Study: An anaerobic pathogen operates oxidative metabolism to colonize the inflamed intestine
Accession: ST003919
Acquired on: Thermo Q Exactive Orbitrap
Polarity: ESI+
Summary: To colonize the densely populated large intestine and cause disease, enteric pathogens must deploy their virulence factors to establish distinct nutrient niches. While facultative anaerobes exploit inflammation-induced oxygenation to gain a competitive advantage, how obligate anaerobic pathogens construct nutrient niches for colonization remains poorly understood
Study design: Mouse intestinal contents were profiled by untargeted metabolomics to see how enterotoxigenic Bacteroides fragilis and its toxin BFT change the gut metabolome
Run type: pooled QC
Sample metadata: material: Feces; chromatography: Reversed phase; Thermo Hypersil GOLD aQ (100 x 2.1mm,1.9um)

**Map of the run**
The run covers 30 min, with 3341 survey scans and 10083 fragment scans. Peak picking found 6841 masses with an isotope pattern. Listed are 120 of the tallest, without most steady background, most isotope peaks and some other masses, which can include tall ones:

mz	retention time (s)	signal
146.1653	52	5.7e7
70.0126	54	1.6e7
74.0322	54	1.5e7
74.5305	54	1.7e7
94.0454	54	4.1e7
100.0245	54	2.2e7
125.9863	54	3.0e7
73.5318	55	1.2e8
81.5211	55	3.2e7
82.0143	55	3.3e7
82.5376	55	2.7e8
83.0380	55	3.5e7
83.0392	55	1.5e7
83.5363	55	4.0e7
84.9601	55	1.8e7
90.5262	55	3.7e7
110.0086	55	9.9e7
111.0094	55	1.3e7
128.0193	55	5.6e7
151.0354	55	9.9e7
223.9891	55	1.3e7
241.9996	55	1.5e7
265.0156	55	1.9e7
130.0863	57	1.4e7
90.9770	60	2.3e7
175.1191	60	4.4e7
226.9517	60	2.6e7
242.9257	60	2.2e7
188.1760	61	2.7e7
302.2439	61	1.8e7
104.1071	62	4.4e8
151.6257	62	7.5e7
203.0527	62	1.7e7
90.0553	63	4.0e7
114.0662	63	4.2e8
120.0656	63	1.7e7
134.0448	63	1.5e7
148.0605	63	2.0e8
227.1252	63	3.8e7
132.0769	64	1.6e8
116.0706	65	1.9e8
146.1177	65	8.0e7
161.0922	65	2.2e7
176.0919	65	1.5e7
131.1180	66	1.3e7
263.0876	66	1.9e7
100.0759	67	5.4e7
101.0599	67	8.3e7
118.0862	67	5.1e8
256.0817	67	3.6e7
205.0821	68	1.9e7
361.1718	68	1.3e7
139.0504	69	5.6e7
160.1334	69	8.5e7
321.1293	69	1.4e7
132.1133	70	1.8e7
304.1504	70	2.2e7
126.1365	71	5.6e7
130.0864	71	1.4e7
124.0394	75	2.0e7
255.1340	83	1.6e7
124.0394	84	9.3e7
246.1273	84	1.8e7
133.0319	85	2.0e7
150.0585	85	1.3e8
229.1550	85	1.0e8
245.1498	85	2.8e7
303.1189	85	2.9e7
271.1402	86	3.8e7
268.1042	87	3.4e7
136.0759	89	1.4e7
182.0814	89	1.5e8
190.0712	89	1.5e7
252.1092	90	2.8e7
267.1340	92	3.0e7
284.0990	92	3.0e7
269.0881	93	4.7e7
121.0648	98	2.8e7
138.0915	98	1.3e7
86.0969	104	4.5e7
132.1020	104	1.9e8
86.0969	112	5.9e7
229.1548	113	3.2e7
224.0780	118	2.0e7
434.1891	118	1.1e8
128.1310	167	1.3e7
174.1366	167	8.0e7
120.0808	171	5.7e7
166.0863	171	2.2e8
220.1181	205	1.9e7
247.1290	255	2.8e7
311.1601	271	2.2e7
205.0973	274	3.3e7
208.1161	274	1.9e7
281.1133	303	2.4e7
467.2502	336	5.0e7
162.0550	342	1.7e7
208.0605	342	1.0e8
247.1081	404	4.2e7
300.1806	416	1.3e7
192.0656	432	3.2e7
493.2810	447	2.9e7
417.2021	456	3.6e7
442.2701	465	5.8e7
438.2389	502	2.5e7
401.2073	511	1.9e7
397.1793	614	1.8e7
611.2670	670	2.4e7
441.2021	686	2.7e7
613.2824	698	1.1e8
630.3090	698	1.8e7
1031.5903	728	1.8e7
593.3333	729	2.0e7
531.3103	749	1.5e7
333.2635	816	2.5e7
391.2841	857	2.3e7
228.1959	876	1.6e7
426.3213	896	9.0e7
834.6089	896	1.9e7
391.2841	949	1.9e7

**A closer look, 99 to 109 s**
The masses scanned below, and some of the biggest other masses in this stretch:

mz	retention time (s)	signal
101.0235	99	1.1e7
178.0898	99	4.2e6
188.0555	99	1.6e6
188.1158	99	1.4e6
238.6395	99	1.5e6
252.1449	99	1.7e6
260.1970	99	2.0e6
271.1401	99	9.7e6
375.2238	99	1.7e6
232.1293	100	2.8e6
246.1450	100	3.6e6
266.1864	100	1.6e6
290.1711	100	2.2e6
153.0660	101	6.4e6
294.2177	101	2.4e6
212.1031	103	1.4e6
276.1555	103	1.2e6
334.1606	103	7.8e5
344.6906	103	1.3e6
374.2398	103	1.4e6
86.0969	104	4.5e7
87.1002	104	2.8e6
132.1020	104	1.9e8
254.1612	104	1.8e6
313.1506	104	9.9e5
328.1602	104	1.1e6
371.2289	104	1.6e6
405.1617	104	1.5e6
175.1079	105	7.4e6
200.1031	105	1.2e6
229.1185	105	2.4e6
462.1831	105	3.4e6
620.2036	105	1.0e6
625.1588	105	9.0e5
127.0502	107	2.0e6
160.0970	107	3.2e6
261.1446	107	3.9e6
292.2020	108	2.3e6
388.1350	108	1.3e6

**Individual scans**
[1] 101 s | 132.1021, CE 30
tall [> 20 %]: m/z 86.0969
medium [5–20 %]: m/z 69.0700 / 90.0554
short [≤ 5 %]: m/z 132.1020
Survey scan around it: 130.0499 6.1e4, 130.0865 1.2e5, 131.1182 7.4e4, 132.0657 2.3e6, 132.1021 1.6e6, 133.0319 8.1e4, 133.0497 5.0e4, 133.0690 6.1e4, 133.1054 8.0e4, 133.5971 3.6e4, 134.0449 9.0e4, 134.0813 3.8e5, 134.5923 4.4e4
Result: Ion C6H14NO2+, likely [M+H]+ of C6H13NO2; structure open. (p = 0.97). Likely class: Carboxylic acids and derivatives.
Possible structures for C6H13NO2 [M+H]+ (probability):
Leucine, CC(C)CC(N)C(=O)O: 0.27
Isoleucine, CCC(C)C(N)C(=O)O: 0.06
other: 0.67
Fragment ions:
132.1020: C6H14NO2+ precursor
90.0554: C3H8NO2+
86.0969: C5H12N+
69.0700: C5H9+

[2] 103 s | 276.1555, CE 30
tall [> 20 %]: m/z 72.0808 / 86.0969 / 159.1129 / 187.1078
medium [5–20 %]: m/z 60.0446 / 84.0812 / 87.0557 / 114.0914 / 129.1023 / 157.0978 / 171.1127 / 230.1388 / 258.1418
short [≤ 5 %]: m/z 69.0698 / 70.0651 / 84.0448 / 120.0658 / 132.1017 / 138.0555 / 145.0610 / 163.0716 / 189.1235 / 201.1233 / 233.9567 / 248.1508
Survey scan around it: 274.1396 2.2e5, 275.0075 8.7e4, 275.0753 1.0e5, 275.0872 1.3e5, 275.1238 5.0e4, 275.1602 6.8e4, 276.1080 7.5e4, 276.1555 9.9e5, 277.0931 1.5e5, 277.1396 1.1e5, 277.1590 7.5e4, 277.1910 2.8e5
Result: Ion C11H22N3O5+, likely [M+H]+ of C11H21N3O5; structure open. (p = 0.98).
Fragment ions:
187.1078: C8H15N2O3+
171.1127: C8H15N2O2+
163.0716: C5H11N2O4+
159.1129: C7H15N2O2+
157.0978: C7H13N2O2+
129.1023: C6H13N2O+
114.0914: C6H12NO+
87.0557: C3H7N2O+
86.0969: C5H12N+
84.0812: C5H10N+
72.0808: C4H10N+
60.0446: C2H6NO+

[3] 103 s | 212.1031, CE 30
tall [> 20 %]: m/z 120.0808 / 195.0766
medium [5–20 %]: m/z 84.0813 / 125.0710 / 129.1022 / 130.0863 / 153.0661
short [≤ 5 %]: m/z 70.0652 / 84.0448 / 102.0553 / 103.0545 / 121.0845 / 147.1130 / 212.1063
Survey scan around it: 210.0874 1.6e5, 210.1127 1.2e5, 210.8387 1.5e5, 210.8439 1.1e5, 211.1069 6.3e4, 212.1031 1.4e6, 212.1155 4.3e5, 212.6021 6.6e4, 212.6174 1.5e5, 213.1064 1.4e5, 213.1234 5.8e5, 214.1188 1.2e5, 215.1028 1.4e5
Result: The ion is C9H14N3O3+. (p = 0.96).
Fragment ions:
195.0766: C9H11N2O3+
153.0661: C7H9N2O2+
130.0863: C6H12NO2+
129.1022: C6H13N2O+
125.0710: C6H9N2O+
120.0808: C8H10N+
84.0813: C5H10N+

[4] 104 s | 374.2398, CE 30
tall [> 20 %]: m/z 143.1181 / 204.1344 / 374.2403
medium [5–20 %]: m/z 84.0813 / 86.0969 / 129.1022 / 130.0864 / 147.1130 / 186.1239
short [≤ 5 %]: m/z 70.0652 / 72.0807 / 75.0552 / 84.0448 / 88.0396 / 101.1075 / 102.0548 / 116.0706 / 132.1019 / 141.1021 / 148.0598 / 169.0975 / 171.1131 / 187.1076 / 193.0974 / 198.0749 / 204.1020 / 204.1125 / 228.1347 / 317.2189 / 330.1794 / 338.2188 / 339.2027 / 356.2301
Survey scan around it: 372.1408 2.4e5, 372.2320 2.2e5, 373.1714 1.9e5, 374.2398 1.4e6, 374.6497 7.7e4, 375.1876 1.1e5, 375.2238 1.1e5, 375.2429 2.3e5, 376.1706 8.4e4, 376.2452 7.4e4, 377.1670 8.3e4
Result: Ion C16H32N5O5+, likely [M+H]+ of C16H31N5O5; structure open. (p = 0.99). Likely class: Polypeptides.
Possible structures for C16H31N5O5 [M+H]+ (probability):
CC(C)CC(NC(=O)CN)C(=O)NCC(=O)NC(CCCCN)C(=O)O (in silico): 0.19
other: 0.81
Fragment ions:
374.2403: C16H32N5O5+ precursor
339.2027: C16H27N4O4+
317.2189: C14H29N4O4+
204.1344: C8H18N3O3+
193.0974: C10H13N2O2+
187.1076: C8H15N2O3+
186.1239: C8H16N3O2+
171.1131: C8H15N2O2+
169.0975: C8H13N2O2+
147.1130: C6H15N2O2+
143.1181: C7H15N2O+
141.1021: C7H13N2O+
130.0864: C6H12NO2+
129.1022: C6H13N2O+
116.0706: C5H10NO2+
101.1075: C5H13N2+
86.0969: C5H12N+
84.0813: C5H10N+
84.0448: C4H6NO+
72.0807: C4H10N+
70.0652: C4H8N+

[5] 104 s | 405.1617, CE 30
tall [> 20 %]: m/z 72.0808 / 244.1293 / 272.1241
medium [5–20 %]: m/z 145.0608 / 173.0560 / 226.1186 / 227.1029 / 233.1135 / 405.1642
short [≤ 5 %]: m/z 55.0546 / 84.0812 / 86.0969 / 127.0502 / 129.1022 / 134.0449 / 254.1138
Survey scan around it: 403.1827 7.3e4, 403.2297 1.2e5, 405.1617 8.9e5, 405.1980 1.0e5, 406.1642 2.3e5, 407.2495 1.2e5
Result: Ion C15H25N4O9+, likely [M+H]+ of C15H24N4O9; structure open. (p = 1.00).
Fragment ions:
405.1642: C15H25N4O9+ precursor
272.1241: C11H18N3O5+
244.1293: C10H18N3O4+
233.1135: C9H17N2O5+
227.1029: C10H15N2O4+
226.1186: C10H16N3O3+
173.0560: C6H9N2O4+
145.0608: C5H9N2O3+
129.1022: C6H13N2O+
127.0502: C5H7N2O2+
72.0808: C4H10N+
55.0546: C4H7+

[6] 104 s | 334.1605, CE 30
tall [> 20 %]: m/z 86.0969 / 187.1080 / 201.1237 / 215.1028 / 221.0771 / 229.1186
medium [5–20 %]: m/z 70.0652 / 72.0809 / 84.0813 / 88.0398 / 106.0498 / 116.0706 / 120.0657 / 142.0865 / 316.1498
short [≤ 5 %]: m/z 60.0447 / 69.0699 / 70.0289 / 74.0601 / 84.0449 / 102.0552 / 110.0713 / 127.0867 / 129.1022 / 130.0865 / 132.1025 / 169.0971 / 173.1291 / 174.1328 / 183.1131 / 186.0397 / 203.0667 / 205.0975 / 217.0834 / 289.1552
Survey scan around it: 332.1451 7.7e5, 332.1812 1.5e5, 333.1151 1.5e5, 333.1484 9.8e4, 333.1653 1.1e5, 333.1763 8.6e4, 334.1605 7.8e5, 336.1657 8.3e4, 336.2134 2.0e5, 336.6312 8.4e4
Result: Ion C13H24N3O7+, likely [M+H]+ of C13H23N3O7; structure open. (p = 0.95).
Fragment ions:
316.1498: C13H22N3O6+
229.1186: C10H17N2O4+
221.0771: C7H13N2O6+
215.1028: C9H15N2O4+
203.0667: C7H11N2O5+
201.1237: C9H17N2O3+
187.1080: C8H15N2O3+
183.1131: C9H15N2O2+
142.0865: C7H12NO2+
120.0657: C4H10NO3+
116.0706: C5H10NO2+
110.0713: C5H8N3+
106.0498: C3H8NO3+
88.0398: C3H6NO2+
86.0969: C5H12N+
84.0813: C5H10N+
72.0809: C4H10N+
70.0652: C4H8N+

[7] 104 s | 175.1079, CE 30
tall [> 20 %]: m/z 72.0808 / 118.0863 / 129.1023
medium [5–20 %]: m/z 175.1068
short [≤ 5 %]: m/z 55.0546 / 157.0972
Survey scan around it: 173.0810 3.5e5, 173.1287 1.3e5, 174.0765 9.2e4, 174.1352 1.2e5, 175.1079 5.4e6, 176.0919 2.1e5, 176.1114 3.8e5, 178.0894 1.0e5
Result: [M+H]+, C7H14N2O3, CC(C)C(N=C(O)CN)C(=O)O, Gly-Val [level 2] The isomer CC(CC(N)=O)NC(C)C(=O)O fits about as well. (Carboxylic acids and derivatives).
Fragment ions:
175.1068: C7H15N2O3+ precursor
157.0972: C7H13N2O2+
129.1023: C6H13N2O+
118.0863: C5H12NO2+
72.0808: C4H10N+
55.0546: C4H7+

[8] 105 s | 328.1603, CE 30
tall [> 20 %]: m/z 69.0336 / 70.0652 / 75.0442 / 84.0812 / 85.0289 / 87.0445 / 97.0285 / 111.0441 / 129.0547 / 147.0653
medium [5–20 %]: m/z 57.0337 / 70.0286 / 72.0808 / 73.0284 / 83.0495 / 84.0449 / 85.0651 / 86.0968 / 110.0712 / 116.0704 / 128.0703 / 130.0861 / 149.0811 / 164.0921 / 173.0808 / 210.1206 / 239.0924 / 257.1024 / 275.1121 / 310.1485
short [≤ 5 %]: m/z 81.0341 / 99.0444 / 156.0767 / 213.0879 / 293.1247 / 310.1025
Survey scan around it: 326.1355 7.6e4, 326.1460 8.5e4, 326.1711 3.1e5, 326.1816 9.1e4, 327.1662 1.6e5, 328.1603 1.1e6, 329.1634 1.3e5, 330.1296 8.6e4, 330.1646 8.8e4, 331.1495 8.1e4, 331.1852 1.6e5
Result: The ion is C12H26NO9+. (p = 0.99).
Fragment ions:
275.1121: C12H19O7+
257.1024: C12H17O6+
239.0924: C12H15O5+
173.0808: C8H13O4+
164.0921: C6H14NO4+
149.0811: C6H13O4+
147.0653: C6H11O4+
129.0547: C6H9O3+
111.0441: C6H7O2+
97.0285: C5H5O2+
87.0445: C4H7O2+
85.0651: C5H9O+
85.0289: C4H5O2+
83.0495: C5H7O+
75.0442: C3H7O2+
73.0284: C3H5O2+
69.0336: C4H5O+
57.0337: C3H5O+

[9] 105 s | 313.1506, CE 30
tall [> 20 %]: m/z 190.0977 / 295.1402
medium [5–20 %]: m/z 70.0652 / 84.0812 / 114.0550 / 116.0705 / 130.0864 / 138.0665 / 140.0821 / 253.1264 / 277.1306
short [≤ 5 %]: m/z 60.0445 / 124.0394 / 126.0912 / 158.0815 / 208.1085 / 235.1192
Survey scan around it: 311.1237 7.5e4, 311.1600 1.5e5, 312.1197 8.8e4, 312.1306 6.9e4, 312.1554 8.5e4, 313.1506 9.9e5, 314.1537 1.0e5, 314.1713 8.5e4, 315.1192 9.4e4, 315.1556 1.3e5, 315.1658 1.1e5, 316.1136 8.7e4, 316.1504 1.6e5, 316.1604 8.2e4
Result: Ion C13H21N4O5+, likely [M+H]+ of C13H20N4O5; structure open. (p = 0.85).
Fragment ions:
295.1402: C13H19N4O4+
277.1306: C13H17N4O3+
190.0977: C10H12N3O+
140.0821: C6H10N3O+
138.0665: C6H8N3O+
130.0864: C6H12NO2+
116.0705: C5H10NO2+
114.0550: C5H8NO2+
84.0812: C5H10N+
70.0652: C4H8N+

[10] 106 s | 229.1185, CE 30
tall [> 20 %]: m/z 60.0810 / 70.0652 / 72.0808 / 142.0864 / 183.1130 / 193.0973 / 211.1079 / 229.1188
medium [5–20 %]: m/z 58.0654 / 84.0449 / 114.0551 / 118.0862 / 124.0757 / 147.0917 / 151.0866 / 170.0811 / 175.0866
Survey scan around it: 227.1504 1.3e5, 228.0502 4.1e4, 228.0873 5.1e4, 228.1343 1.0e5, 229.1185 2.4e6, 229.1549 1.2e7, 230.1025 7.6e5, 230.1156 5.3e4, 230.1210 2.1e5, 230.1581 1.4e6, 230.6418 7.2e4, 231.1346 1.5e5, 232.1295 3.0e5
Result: The ion is C10H17N2O4+. (p = 1.00). Likely class: Carboxylic acids and derivatives.
Fragment ions:
229.1188: C10H17N2O4+ precursor
211.1079: C10H15N2O3+
193.0973: C10H13N2O2+
183.1130: C9H15N2O2+
175.0866: C10H11N2O+
170.0811: C8H12NO3+
151.0866: C8H11N2O+
147.0917: C9H11N2+
142.0864: C7H12NO2+
124.0757: C7H10NO+
118.0862: C5H12NO2+
114.0551: C5H8NO2+
84.0449: C4H6NO+
72.0808: C4H10N+
70.0652: C4H8N+
60.0810: C3H10N+
58.0654: C3H8N+

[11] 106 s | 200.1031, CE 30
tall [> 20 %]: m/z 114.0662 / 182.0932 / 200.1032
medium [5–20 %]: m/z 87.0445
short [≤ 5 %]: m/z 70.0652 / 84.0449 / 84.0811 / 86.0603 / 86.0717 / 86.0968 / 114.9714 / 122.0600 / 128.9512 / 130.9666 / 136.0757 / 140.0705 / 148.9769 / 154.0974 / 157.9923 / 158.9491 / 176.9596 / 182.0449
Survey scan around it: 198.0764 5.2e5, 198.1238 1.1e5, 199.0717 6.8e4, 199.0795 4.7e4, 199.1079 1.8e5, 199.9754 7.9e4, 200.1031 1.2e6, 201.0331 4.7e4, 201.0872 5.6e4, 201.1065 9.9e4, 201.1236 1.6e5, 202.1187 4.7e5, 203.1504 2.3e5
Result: Ion C8H14N3O3+, likely [M+H]+ of C8H13N3O3; structure open. (p = 0.89).
Possible structures for C8H13N3O3 [M+H]+ (probability):
4-(2-imino-3-methyl-5-oxoimidazolidin-1-yl)butanoic acid, CN1CC(=O)N(CCCC(=O)O)C1=N: 0.41
CN1CC(=O)NC1=NCCCC(=O)O (in silico): 0.05
other: 0.54
Fragment ions:
200.1032: C8H14N3O3+ precursor
182.0932: C8H12N3O2+
154.0974: C7H12N3O+
114.0662: C4H8N3O+
87.0445: C4H7O2+
86.0968: C5H12N+
86.0717: C3H8N3+
84.0811: C5H10N+
70.0652: C4H8N+

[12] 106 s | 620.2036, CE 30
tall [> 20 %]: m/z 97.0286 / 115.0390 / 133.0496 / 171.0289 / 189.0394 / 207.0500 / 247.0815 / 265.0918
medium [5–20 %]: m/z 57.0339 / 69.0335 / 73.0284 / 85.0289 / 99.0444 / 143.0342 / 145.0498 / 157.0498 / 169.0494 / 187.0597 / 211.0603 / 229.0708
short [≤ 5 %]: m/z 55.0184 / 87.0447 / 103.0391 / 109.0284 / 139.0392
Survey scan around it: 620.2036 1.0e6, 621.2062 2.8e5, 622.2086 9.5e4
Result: Ion C22H38NO19+, likely [M+NH4]+ of C22H34O19; structure open. (p = 0.85). Likely class: Organooxygen compounds.
Possible structures for C22H34O19 [M+NH4]+ (probability):
Ribocitrin, O=C(O)CCC(CC(=O)O)(OC1OC(CO)C(OC2OC(CO)C(O)C2OC2OC(CO)C(O)C2O)C1O)C(=O)O: 0.43
O=C(O)CCC(CC(=O)O)(OC1OC(CO)C(OC2OC(CO)C(O)C2O)C1OC1OC(CO)C(O)C1O)C(=O)O: 0.11
other: 0.46
Fragment ions:
265.0918: C10H17O8+
247.0815: C10H15O7+
229.0708: C10H13O6+
211.0603: C10H11O5+
207.0500: C7H11O7+
189.0394: C7H9O6+
187.0597: C8H11O5+
171.0289: C7H7O5+
169.0494: C8H9O4+
157.0498: C7H9O4+
145.0498: C6H9O4+
143.0342: C6H7O4+
133.0496: C5H9O4+
115.0390: C5H7O3+
109.0284: C6H5O2+
99.0444: C5H7O2+
97.0286: C5H5O2+
85.0289: C4H5O2+
73.0284: C3H5O2+
69.0335: C4H5O+
57.0339: C3H5O+

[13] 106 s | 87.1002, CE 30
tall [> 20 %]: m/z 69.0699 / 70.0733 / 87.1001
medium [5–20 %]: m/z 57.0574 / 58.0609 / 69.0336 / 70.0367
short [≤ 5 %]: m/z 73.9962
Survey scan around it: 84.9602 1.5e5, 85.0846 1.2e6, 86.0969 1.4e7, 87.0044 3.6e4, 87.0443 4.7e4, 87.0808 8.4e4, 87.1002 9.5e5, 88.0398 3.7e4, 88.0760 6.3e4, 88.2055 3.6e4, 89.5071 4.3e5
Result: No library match. Formula: undetermined. Precursor loses NH3 to 70.0733.

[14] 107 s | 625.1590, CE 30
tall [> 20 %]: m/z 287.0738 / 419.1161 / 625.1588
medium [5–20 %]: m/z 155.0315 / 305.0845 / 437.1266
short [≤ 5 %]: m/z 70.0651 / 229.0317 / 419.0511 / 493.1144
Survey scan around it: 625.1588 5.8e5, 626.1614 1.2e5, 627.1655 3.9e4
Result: Appears at about the same time as scan 12, and the two masses fit one molecule, C22H34O19, as [M+NH4]+ there and [M+Na]+ here. The ion is then C22H34NaO19+.
Possible structures for C22H34O19 [M+Na]+ (probability):
Ribocitrin, O=C(O)CCC(CC(=O)O)(OC1OC(CO)C(OC2OC(CO)C(O)C2OC2OC(CO)C(O)C2O)C1O)C(=O)O: 0.46
O=C(O)CCC(CC(=O)O)(OC1OC(CO)C(OC2OC(CO)C(O)C2O)C1OC1OC(CO)C(O)C1O)C(=O)O: 0.18
other: 0.36
Fragment ions:
625.1588: C22H34NaO19+ precursor
437.1266: C15H26NaO13+
419.1161: C15H24NaO12+
305.0845: C10H18NaO9+
287.0738: C10H16NaO8+
155.0315: C5H8NaO4+

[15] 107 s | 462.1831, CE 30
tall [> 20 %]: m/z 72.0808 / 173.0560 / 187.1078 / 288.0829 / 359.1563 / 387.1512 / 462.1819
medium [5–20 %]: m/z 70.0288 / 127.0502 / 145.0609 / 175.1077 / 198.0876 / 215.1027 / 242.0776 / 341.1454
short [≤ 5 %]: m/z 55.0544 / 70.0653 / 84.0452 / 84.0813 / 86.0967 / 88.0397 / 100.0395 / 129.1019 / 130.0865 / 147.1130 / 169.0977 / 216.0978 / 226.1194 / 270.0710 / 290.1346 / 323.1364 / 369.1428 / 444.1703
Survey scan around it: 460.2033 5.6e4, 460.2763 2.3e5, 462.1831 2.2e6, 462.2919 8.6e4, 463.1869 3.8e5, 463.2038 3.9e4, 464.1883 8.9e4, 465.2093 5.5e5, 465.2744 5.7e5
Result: Ion C17H28N5O10+, likely [M+H]+ of C17H27N5O10; structure open. (p = 0.99).
Fragment ions:
462.1819: C17H28N5O10+ precursor
387.1512: C15H23N4O8+
359.1563: C14H23N4O7+
288.0829: C10H14N3O7+
242.0776: C9H12N3O5+
216.0978: C8H14N3O4+
215.1027: C9H15N2O4+
198.0876: C8H12N3O3+
187.1078: C8H15N2O3+
175.1077: C7H15N2O3+
173.0560: C6H9N2O4+
145.0609: C5H9N2O3+
127.0502: C5H7N2O2+
84.0813: C5H10N+
72.0808: C4H10N+
70.0288: C3H4NO+

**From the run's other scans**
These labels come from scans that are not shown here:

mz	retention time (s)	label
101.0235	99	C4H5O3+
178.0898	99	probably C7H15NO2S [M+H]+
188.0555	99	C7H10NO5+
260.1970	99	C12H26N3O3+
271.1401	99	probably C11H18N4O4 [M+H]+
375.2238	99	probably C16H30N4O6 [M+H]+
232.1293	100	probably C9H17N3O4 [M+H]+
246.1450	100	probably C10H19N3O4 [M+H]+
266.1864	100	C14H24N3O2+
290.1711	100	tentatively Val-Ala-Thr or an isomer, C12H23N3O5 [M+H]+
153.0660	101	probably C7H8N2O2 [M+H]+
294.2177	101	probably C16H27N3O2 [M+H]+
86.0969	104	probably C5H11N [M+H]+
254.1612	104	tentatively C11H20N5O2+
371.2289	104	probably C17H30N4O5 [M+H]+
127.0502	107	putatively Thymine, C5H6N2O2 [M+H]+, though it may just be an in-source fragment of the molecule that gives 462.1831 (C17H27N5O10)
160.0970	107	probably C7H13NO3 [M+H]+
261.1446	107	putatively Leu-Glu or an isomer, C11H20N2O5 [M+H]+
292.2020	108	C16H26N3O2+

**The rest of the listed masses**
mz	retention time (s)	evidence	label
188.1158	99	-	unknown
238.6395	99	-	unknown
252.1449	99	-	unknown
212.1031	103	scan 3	C9H14N3O3+
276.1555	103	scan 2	probably C11H21N3O5 [M+H]+
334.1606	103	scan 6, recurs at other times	probably C13H23N3O7 [M+H]+ (perhaps background, or a peak's tail)
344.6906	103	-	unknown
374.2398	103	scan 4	probably C16H31N5O5 [M+H]+
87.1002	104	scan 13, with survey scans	probably an isotope peak of 86.0969
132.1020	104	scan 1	probably C6H13NO2 [M+H]+
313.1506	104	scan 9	probably C13H20N4O5 [M+H]+
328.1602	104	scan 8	C12H26NO9+
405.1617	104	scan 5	probably C15H24N4O9 [M+H]+
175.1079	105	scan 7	putatively Gly-Val or an isomer, C7H14N2O3 [M+H]+
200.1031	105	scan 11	probably C8H13N3O3 [M+H]+
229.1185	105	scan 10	C10H17N2O4+
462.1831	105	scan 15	probably C17H27N5O10 [M+H]+
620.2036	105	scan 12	probably C22H34O19 [M+NH4]+
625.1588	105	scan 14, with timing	probably [M+Na]+ of the molecule that gives 620.2036 (C22H34O19)
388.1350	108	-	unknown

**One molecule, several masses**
- At 105 s, 2 masses probably come from one molecule, C22H34O19: 620.2036 [M+NH4]+ and 625.1588 [M+Na]+.